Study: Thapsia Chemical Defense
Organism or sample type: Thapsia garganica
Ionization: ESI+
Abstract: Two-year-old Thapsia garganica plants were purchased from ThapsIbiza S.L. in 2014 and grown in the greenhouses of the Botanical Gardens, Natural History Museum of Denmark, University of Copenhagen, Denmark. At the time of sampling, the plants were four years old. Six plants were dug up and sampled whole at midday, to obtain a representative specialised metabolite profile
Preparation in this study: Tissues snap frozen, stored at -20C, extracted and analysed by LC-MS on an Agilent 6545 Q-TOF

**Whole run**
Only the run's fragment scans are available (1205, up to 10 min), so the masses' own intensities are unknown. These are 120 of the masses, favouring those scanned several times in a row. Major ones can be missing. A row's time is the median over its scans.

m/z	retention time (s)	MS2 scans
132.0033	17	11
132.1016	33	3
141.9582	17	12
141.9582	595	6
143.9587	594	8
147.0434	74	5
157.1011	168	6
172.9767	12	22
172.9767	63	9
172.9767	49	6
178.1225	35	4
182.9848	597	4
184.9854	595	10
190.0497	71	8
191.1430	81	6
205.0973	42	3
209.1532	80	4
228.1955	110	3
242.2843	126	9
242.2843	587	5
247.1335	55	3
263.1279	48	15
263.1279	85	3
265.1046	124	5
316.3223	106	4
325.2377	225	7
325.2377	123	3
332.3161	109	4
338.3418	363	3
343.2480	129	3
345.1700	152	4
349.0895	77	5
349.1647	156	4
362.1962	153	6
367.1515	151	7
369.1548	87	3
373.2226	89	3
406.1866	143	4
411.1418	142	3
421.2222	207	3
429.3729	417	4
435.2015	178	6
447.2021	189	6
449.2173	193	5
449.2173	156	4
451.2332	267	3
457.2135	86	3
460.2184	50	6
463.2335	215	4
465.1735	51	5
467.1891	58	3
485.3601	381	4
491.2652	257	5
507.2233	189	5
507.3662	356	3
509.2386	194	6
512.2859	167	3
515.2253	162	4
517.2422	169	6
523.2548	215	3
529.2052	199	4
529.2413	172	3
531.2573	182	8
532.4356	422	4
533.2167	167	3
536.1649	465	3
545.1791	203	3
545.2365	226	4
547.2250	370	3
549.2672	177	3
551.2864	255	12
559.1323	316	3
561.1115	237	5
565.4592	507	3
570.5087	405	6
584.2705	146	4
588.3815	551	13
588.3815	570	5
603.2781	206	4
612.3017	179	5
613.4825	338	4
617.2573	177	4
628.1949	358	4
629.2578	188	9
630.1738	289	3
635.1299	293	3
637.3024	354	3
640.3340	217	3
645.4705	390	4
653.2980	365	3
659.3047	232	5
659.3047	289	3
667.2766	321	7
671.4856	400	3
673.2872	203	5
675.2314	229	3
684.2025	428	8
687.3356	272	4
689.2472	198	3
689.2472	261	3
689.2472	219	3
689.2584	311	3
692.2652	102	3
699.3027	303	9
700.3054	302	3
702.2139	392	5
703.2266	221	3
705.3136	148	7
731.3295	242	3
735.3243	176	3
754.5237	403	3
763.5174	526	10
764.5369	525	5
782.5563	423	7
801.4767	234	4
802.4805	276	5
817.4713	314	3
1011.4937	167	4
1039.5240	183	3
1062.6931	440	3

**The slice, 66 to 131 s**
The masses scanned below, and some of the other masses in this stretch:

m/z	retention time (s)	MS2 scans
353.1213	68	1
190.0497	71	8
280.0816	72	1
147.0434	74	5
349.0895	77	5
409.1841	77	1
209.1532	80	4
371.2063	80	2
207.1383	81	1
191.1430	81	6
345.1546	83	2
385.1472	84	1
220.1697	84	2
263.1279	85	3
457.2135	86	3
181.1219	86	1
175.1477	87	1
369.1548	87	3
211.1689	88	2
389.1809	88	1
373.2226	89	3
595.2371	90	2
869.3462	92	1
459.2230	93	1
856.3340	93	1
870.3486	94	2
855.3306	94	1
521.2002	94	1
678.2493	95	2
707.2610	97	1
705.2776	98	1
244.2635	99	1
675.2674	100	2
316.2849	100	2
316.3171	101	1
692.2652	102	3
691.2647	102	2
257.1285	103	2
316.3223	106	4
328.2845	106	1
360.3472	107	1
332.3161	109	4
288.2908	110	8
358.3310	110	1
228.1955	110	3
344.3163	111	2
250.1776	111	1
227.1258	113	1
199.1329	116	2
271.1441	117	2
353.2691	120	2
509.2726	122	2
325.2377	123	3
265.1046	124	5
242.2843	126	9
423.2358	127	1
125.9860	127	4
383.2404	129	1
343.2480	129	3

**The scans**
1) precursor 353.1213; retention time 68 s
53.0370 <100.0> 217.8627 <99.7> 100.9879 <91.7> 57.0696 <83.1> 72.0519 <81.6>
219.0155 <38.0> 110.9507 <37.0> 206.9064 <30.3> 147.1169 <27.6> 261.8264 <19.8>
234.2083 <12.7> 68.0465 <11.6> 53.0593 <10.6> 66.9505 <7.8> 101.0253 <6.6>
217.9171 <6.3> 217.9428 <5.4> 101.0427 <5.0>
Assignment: Small ions: 147.1169 C11H15+, 57.0696 C4H9+. No confident formula. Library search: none.

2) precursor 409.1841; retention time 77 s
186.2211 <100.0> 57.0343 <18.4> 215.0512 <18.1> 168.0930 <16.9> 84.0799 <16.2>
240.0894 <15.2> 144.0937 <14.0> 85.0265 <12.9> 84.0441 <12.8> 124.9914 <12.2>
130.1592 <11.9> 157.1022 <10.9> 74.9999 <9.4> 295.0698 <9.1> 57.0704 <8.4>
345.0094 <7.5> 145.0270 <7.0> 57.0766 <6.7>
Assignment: Small ions: 157.1022 C12H13+, 130.1592 C8H20N+, 84.0799 C5H10N+, 84.0441 C4H6NO+, 57.0704 C4H9+, 57.0343 C3H5O+. Commonly read as 84.0799 (lysine or pipecolate immonium), though other structures fit. No confident formula. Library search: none.

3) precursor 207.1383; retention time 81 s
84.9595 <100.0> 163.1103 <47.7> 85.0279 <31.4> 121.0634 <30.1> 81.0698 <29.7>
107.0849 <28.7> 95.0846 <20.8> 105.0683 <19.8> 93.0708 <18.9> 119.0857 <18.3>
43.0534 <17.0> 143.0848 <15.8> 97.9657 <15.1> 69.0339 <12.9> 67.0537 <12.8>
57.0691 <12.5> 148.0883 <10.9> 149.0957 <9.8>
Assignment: Ion C13H19O2+, likely [M+H]+ of C13H18O2; structure open. Estimated probability 0.85.
Peak assignments: 43.0534: C3H7+ loss of C10H12O2 | 57.0691: C4H9+ loss of C9H10O2 | 67.0537: C5H7+ loss of C8H12O2 | 69.0339: C4H5O+ loss of C9H14O | 81.0698: C6H9+ loss of C7H10O2 | 85.0279: C4H5O2+ loss of C9H14 | 93.0708: C7H9+ loss of C6H10O2 | 95.0846: C7H11+ loss of C6H8O2 | 107.0849: C8H11+ loss of C5H8O2 | 119.0857: C9H11+ loss of C4H8O2 | 121.0634: C8H9O+ loss of C5H10O | 143.0848: C11H11+ | 148.0883: C10H12O+• | 149.0957: C10H13O+ loss of C3H6O

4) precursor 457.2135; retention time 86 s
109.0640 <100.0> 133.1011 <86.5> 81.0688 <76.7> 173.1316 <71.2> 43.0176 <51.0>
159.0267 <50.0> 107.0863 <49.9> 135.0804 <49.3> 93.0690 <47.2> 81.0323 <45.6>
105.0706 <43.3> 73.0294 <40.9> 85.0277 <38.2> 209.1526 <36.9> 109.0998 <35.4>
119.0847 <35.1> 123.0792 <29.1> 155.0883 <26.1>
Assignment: Small ions: 133.1011 C10H13+, 107.0863 C8H11+, 105.0706 C8H9+, 73.0294 C3H5O2+, 43.0176 C2H3O+. No confident formula. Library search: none.

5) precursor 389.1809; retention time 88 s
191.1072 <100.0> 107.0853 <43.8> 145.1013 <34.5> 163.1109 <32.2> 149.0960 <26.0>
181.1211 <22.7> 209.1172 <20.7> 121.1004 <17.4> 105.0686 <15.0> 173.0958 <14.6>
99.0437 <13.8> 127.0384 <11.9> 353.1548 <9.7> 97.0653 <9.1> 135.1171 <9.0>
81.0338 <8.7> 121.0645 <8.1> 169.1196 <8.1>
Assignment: Ion C18H29O9+, likely [M+H]+ of C18H28O9; structure open. Estimated probability 0.89.
Peak assignments: 81.0338: C5H5O+ | 97.0653: C6H9O+ | 99.0437: C5H7O2+ | 105.0686: C8H9+ | 107.0853: C8H11+ | 121.0645: C8H9O+ | 121.1004: C9H13+ | 127.0384: C6H7O3+ | 135.1171: C10H15+ | 145.1013: C11H13+ | 149.0960: C10H13O+ | 163.1109: C11H15O+ | 173.0958: C12H13O+ | 181.1211: C11H17O2+ | 191.1072: C12H15O2+ loss of C6H14O7 | 209.1172: C12H17O3+ loss of C6H12O6

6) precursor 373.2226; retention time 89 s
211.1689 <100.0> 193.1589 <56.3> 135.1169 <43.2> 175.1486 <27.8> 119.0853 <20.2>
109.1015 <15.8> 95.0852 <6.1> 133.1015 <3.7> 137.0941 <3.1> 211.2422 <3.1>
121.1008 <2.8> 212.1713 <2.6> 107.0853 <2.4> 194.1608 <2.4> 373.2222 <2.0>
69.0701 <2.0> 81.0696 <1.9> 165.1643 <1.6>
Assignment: Tentatively CC1=C(CCC(C)OC2OC(CO)C(O)C(O)C2O)C(C)(C)CC(=O)C1 or a related isomer (C19H32O7, [M+H]+). Estimated probability 0.56. Likely class: Fatty Acyls.
Peak assignments: 95.0852: C7H11+ | 109.1015: C8H13+ | 119.0853: C9H11+ | 135.1169: C10H15+ | 175.1486: C13H19+ loss of C6H14O7 | 193.1589: C13H21O+ loss of C6H12O6 | 211.1689: C13H23O2+ loss of C6H10O5 | 373.2222: C19H33O7+ precursor

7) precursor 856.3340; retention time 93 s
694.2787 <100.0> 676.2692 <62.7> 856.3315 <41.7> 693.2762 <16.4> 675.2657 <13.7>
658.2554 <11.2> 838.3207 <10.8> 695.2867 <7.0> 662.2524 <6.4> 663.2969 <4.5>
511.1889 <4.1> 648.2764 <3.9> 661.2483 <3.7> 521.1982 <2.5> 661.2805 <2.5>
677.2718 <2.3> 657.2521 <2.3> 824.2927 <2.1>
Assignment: Ion C41H51N4O16+, likely [M+H]+ of C41H50N4O16; structure open. Estimated probability 0.86. Likely class: Tetrapyrroles and derivatives. The selected precursor is its M+1 isotope peak.

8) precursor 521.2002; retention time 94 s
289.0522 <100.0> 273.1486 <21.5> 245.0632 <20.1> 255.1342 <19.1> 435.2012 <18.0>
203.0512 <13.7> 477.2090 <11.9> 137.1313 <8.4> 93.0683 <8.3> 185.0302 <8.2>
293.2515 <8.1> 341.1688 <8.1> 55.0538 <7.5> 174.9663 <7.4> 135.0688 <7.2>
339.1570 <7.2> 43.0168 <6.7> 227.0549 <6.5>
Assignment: Ion formula probably C24H34NaO11+. Estimated probability 0.59.
Peak assignments: 43.0168: C2H3O+ | 55.0538: C4H7+ | 137.1313: C10H17+ | 185.0302: C4H9O8+ | 203.0512: C6H12NaO6+ | 227.0549: C10H11O6+ | 245.0632: C8H14NaO7+ | 255.1342: C15H20NaO2+ | 273.1486: C17H21O3+ | 289.0522: C9H14NaO9+ | 477.2090: C23H34NaO9+ loss of CO2

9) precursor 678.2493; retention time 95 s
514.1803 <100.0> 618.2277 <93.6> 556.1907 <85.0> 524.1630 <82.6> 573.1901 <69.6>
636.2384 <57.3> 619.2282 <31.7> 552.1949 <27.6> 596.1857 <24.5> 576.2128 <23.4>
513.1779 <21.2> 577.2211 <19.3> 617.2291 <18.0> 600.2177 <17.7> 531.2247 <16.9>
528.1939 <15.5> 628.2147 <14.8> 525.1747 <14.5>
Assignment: Mass differences fit C2H2O to 636.2384, C2H4O2 to 618.2277. Tentative formulas, best first: C31H40N3O14+ 0.25. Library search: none.

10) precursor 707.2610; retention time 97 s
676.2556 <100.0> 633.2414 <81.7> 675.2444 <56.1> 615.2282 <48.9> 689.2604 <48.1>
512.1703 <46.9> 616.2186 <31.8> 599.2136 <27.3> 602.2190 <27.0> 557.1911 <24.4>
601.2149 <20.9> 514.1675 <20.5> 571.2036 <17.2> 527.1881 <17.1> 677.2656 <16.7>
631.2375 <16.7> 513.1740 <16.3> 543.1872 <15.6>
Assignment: Tentative formulas, best first: C28H43N4O17+ 0.16. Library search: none.

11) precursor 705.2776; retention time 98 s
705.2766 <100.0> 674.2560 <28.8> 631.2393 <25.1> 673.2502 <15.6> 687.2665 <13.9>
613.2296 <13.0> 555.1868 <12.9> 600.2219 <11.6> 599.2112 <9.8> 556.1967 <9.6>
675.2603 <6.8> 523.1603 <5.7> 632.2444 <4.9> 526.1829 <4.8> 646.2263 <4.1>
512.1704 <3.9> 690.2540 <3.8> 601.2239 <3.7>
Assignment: Mass differences fit H2O to 687.2665, CH4O to 673.2502. Tentative formulas, best first: C35H45O15+ 0.63. The first would be C35H44O15 as [M+H]+. If C35H45O15+: peaks explained: 687.2665 C35H43O14+, 673.2502 C34H41O14+, 631.2393 C32H39O13+, 613.2296 C32H37O12+, 599.2112 C31H35O12+, 555.1868 C29H31O11+. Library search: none.

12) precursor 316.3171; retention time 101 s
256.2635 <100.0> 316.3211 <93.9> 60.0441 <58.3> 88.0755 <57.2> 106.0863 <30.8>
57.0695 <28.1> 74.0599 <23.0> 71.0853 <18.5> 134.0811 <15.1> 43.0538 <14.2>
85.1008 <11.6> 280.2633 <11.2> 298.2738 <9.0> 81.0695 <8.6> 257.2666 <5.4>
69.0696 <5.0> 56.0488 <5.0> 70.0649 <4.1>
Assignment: Small ions: 106.0863 C4H12NO2+, 88.0755 C4H10NO+, 85.1008 C6H13+, 81.0695 C6H9+, 74.0599 C3H8NO+, 71.0853 C5H11+, 60.0441 C2H6NO+, 57.0695 C4H9+, 43.0538 C3H7+. No confident formula. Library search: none.

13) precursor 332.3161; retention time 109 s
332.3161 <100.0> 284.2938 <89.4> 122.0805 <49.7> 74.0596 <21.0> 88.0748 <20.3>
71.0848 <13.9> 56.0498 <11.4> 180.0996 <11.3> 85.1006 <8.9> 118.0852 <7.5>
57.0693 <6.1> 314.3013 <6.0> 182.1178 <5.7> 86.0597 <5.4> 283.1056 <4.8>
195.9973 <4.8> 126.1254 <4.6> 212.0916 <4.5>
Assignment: Ion formula probably C19H42NO3+. Estimated probability 0.83.
Peak assignments: 56.0498: C3H6N+ | 57.0693: C4H9+ | 71.0848: C5H11+ | 74.0596: C3H8NO+ | 85.1006: C6H13+ | 86.0597: C4H8NO+ | 88.0748: C4H10NO+ | 118.0852: C5H12NO2+ | 122.0805: C4H12NO3+ | 284.2938: C18H38NO+ loss of CH4O2 | 332.3161: C19H42NO3+ precursor

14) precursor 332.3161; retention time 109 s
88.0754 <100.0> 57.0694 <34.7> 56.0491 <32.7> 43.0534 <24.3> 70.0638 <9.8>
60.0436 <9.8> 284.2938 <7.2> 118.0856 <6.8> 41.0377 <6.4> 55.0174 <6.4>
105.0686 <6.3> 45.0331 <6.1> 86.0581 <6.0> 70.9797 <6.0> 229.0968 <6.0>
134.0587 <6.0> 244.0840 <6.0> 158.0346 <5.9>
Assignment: Ion C19H42NO3+, likely [M+H]+ of C19H41NO3; structure open. Estimated probability 0.82. Likely class: Organonitrogen compounds.
Peak assignments: 41.0377: C3H5+ | 43.0534: C3H7+ | 45.0331: C2H5O+ | 55.0174: C3H3O+ | 56.0491: C3H6N+ | 57.0694: C4H9+ | 60.0436: C2H6NO+ | 70.0638: C4H8N+ | 88.0754: C4H10NO+ | 105.0686: C8H9+ | 118.0856: C5H12NO2+ | 284.2938: C18H38NO+ loss of CH4O2
Structure candidates for C19H41NO3 [M+H]+, most likely first: CCCCCCCCCCCCCCC[N+]([O-])(CCO)CCO (in silico), p=16% | something else, p=84%

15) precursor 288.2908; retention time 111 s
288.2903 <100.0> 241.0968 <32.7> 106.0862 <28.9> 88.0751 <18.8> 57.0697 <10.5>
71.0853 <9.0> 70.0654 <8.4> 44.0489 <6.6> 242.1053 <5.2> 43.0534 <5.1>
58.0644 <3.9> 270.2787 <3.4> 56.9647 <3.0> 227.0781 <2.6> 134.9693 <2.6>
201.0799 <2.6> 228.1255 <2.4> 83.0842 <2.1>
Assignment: Ion formula probably C17H38NO2+. Estimated probability 0.68.
Peak assignments: 43.0534: C3H7+ | 44.0489: C2H6N+ | 57.0697: C4H9+ | 58.0644: C3H8N+ | 70.0654: C4H8N+ | 71.0853: C5H11+ | 83.0842: C6H11+ | 88.0751: C4H10NO+ | 106.0862: C4H12NO2+ loss of C13H26 | 270.2787: C17H36NO+ loss of H2O | 288.2903: C17H38NO2+ precursor
Structure candidates for C17H34O2 [M+NH4]+, most likely first: Methyl hexadecanoate, CCCCCCCCCCCCCCCC(=O)OC, p=26% | FA 17:0, CCCCCCCCCCCCCCCCC(=O)O, p=4% | something else, p=70%

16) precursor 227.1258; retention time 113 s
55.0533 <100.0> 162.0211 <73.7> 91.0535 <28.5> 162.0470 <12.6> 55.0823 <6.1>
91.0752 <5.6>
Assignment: Small ions: 91.0752 C4H11O2+, 55.0533 C4H7+. No confident formula. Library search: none.

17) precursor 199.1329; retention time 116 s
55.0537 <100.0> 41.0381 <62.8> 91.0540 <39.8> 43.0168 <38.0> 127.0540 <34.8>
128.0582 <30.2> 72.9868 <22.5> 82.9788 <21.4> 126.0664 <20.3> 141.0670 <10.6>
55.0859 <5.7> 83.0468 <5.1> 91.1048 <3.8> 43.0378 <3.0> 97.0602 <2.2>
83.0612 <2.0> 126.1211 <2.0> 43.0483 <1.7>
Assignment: Ion C11H19O3+, likely [M+H]+ of C11H18O3; structure open. Estimated probability 0.82.
Peak assignments: 41.0381: C3H5+ loss of C8H14O3 | 43.0168: C2H3O+ loss of C9H16O2 | 55.0537: C4H7+ loss of C7H12O3 | 91.0540: C7H7+

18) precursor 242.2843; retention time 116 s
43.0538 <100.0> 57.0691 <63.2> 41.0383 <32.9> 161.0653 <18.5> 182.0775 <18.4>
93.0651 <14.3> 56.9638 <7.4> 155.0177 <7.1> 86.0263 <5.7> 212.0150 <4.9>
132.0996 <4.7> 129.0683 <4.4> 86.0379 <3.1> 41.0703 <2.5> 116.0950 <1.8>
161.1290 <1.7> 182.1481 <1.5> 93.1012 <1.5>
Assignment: Composition C16H36N+; not identified further. Estimated probability 0.98. Likely class: Organonitrogen compounds. This scan alone may not settle the call.
Peak assignments: 41.0383: C3H5+ | 43.0538: C3H7+ loss of C13H29N | 57.0691: C4H9+ loss of C12H27N

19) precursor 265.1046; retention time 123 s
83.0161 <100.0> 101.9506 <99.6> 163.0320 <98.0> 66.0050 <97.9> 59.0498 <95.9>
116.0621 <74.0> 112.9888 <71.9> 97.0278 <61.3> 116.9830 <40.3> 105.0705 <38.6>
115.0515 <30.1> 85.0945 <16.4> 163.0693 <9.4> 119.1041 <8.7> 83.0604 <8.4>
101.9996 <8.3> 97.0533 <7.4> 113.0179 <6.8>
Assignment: Ion formula probably C12H18NaO5+. This scan alone may not settle the call. Much of the strong signal is not assigned to this ion.

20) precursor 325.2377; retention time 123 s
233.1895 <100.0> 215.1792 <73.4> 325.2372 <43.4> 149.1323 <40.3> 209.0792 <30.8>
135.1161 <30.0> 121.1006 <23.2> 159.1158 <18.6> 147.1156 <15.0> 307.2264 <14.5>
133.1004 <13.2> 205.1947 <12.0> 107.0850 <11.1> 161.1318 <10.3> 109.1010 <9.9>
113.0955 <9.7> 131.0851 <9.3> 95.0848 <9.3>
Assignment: Probably MG 16:3, C19H32O4, as [M+H]+. Estimated probability 0.83.
Peak assignments: 95.0848: C7H11+ | 107.0850: C8H11+ | 109.1010: C8H13+ | 113.0955: C7H13O+ | 121.1006: C9H13+ | 131.0851: C10H11+ | 133.1004: C10H13+ loss of C9H20O4 | 135.1161: C10H15+ loss of C9H18O4 | 147.1156: C11H15+ loss of C8H18O4 | 149.1323: C11H17+ loss of C8H16O4 | 159.1158: C12H15+ | 161.1318: C12H17+ loss of C7H16O4 | 205.1947: C15H25+ loss of C4H8O4 | 215.1792: C16H23+ | 233.1895: C16H25O+ loss of C3H8O3 | 307.2264: C19H31O3+ loss of H2O | 325.2372: C19H33O4+ precursor

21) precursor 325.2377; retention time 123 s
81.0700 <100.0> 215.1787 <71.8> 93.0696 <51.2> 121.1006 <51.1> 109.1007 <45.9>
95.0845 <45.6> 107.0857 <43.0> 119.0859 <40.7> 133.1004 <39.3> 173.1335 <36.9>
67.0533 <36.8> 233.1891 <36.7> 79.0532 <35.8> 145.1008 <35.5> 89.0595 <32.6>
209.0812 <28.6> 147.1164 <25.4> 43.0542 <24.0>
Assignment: Probably MG 16:3, C19H32O4, as [M+H]+. Estimated probability 0.84.
Peak assignments: 43.0542: C3H7+ | 67.0533: C5H7+ | 79.0532: C6H7+ | 81.0700: C6H9+ | 93.0696: C7H9+ | 95.0845: C7H11+ | 107.0857: C8H11+ | 109.1007: C8H13+ | 119.0859: C9H11+ | 121.1006: C9H13+ | 133.1004: C10H13+ loss of C9H20O4 | 145.1008: C11H13+ | 147.1164: C11H15+ loss of C8H18O4 | 173.1335: C13H17+ | 215.1787: C16H23+ | 233.1891: C16H25O+ loss of C3H8O3

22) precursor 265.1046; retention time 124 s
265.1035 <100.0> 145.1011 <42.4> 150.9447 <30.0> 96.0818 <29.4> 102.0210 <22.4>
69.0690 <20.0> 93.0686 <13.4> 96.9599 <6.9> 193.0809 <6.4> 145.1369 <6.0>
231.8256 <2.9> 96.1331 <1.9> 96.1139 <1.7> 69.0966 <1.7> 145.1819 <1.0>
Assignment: Ion formula probably C12H18NaO5+. This scan alone may not settle the call.

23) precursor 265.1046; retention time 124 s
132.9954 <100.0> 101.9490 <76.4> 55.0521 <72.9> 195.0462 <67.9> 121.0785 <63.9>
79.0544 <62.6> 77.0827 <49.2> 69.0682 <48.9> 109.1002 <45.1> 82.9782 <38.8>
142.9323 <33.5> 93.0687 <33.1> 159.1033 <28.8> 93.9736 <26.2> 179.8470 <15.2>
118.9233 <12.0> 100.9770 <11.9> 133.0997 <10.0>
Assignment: Ion formula probably C12H18NaO5+. This scan alone may not settle the call. Much of the strong signal is not assigned to this ion.

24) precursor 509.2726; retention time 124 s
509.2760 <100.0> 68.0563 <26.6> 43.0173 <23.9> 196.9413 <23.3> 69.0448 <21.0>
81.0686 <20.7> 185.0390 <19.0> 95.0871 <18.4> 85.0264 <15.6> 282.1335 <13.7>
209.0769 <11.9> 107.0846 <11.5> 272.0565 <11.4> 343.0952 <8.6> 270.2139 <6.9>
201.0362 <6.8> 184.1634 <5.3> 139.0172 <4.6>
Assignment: Small ions: 69.0448 C3H5N2+, 43.0173 C2H3O+. No confident formula. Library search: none.

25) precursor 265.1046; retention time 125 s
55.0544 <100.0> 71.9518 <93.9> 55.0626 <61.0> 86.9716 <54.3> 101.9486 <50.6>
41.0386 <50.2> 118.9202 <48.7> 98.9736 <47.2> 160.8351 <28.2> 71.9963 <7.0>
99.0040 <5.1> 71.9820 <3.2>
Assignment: Ion formula probably C12H18NaO5+. This scan alone may not settle the call. Much of the strong signal is not assigned to this ion.

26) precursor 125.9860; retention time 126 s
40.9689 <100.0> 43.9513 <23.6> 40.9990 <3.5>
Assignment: Reads as inorganic or metal-containing ion. This scan alone may not settle the call. Estimated probability 0.60.

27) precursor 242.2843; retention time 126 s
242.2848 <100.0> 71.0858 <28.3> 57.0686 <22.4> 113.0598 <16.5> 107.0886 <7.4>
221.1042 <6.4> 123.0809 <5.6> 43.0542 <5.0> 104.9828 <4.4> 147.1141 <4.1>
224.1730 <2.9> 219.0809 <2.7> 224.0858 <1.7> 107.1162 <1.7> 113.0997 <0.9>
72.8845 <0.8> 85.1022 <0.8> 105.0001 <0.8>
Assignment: Composition C16H36N+; not identified further.

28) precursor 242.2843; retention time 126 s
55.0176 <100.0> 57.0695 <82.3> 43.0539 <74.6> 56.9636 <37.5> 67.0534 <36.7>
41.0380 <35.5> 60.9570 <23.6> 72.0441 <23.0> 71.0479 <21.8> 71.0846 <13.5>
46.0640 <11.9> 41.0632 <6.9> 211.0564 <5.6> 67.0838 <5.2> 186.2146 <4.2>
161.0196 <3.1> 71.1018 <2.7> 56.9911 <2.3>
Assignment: Composition C16H36N+; not identified further. This scan alone may not settle the call.

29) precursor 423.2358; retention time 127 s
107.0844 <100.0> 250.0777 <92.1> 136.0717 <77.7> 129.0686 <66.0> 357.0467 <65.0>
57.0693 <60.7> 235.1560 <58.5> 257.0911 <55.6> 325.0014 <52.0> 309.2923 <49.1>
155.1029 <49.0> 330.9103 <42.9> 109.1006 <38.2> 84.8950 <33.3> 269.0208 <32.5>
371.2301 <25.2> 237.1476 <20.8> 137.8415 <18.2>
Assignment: Small ions: 109.1006 C8H13+, 57.0693 C4H9+. No confident formula. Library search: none.

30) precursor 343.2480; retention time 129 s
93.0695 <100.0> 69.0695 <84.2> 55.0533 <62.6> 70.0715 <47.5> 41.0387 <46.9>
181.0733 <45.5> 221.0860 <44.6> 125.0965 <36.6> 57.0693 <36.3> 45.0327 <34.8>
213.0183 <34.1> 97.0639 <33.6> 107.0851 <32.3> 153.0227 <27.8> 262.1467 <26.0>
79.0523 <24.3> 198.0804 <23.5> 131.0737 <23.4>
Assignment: Ion formula probably C19H35O5+. Estimated probability 0.81.
Peak assignments: 41.0387: C3H5+ | 45.0327: C2H5O+ | 55.0533: C4H7+ | 57.0693: C4H9+ | 69.0695: C5H9+ | 93.0695: C7H9+ | 97.0639: C6H9O+ | 107.0851: C8H11+ | 125.0965: C8H13O+

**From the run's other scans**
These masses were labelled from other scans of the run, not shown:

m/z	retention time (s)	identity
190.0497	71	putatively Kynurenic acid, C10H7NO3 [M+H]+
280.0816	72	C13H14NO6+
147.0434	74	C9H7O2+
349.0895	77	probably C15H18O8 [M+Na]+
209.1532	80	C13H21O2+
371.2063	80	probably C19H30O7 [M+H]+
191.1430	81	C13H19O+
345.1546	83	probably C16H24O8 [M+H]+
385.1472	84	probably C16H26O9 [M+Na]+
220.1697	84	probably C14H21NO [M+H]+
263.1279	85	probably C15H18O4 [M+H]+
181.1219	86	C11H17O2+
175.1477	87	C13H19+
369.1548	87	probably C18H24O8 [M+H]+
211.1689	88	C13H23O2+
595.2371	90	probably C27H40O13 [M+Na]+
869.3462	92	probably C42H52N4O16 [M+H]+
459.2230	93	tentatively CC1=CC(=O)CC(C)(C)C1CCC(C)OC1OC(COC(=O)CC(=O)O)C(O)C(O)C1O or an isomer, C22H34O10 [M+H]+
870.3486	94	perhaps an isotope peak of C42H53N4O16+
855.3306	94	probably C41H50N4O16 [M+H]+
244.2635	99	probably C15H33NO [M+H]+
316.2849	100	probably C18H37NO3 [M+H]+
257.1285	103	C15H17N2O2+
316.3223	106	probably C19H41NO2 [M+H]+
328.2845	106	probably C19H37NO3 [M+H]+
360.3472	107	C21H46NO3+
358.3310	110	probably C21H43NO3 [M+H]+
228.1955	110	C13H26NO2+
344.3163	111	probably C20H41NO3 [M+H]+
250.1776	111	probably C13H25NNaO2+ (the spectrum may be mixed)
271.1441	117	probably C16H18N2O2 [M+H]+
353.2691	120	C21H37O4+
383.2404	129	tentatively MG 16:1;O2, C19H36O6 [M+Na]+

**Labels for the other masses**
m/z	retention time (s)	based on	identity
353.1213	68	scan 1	no label
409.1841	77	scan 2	no label
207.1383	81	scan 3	probably C13H18O2 [M+H]+
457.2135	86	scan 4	no label
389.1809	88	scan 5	probably C18H28O9 [M+H]+
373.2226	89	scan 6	tentatively CC1=C(CCC(C)OC2OC(CO)C(O)C(O)C2O)C(C)(C)CC(=O)C1 or an isomer, C19H32O7 [M+H]+
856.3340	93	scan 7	perhaps an isotope peak of C41H51N4O16+
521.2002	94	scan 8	tentatively C24H34NaO11+
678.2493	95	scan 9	no label
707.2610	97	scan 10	no label
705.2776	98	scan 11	no label
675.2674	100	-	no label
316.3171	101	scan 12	no label
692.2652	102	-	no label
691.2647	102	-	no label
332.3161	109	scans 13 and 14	probably C19H41NO3 [M+H]+
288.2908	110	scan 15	tentatively C17H38NO2+
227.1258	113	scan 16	no label
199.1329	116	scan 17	probably C11H18O3 [M+H]+
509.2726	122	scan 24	no label
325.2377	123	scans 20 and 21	likely MG 16:3, C19H32O4 [M+H]+
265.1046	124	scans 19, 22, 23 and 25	tentatively C12H18NaO5+ (the spectrum may be mixed)
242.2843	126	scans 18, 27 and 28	probably C16H36N+
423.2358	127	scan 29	no label
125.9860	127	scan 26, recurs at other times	probably an inorganic or metal-containing ion (perhaps background, or a peak's tail)
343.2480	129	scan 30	tentatively C19H35O5+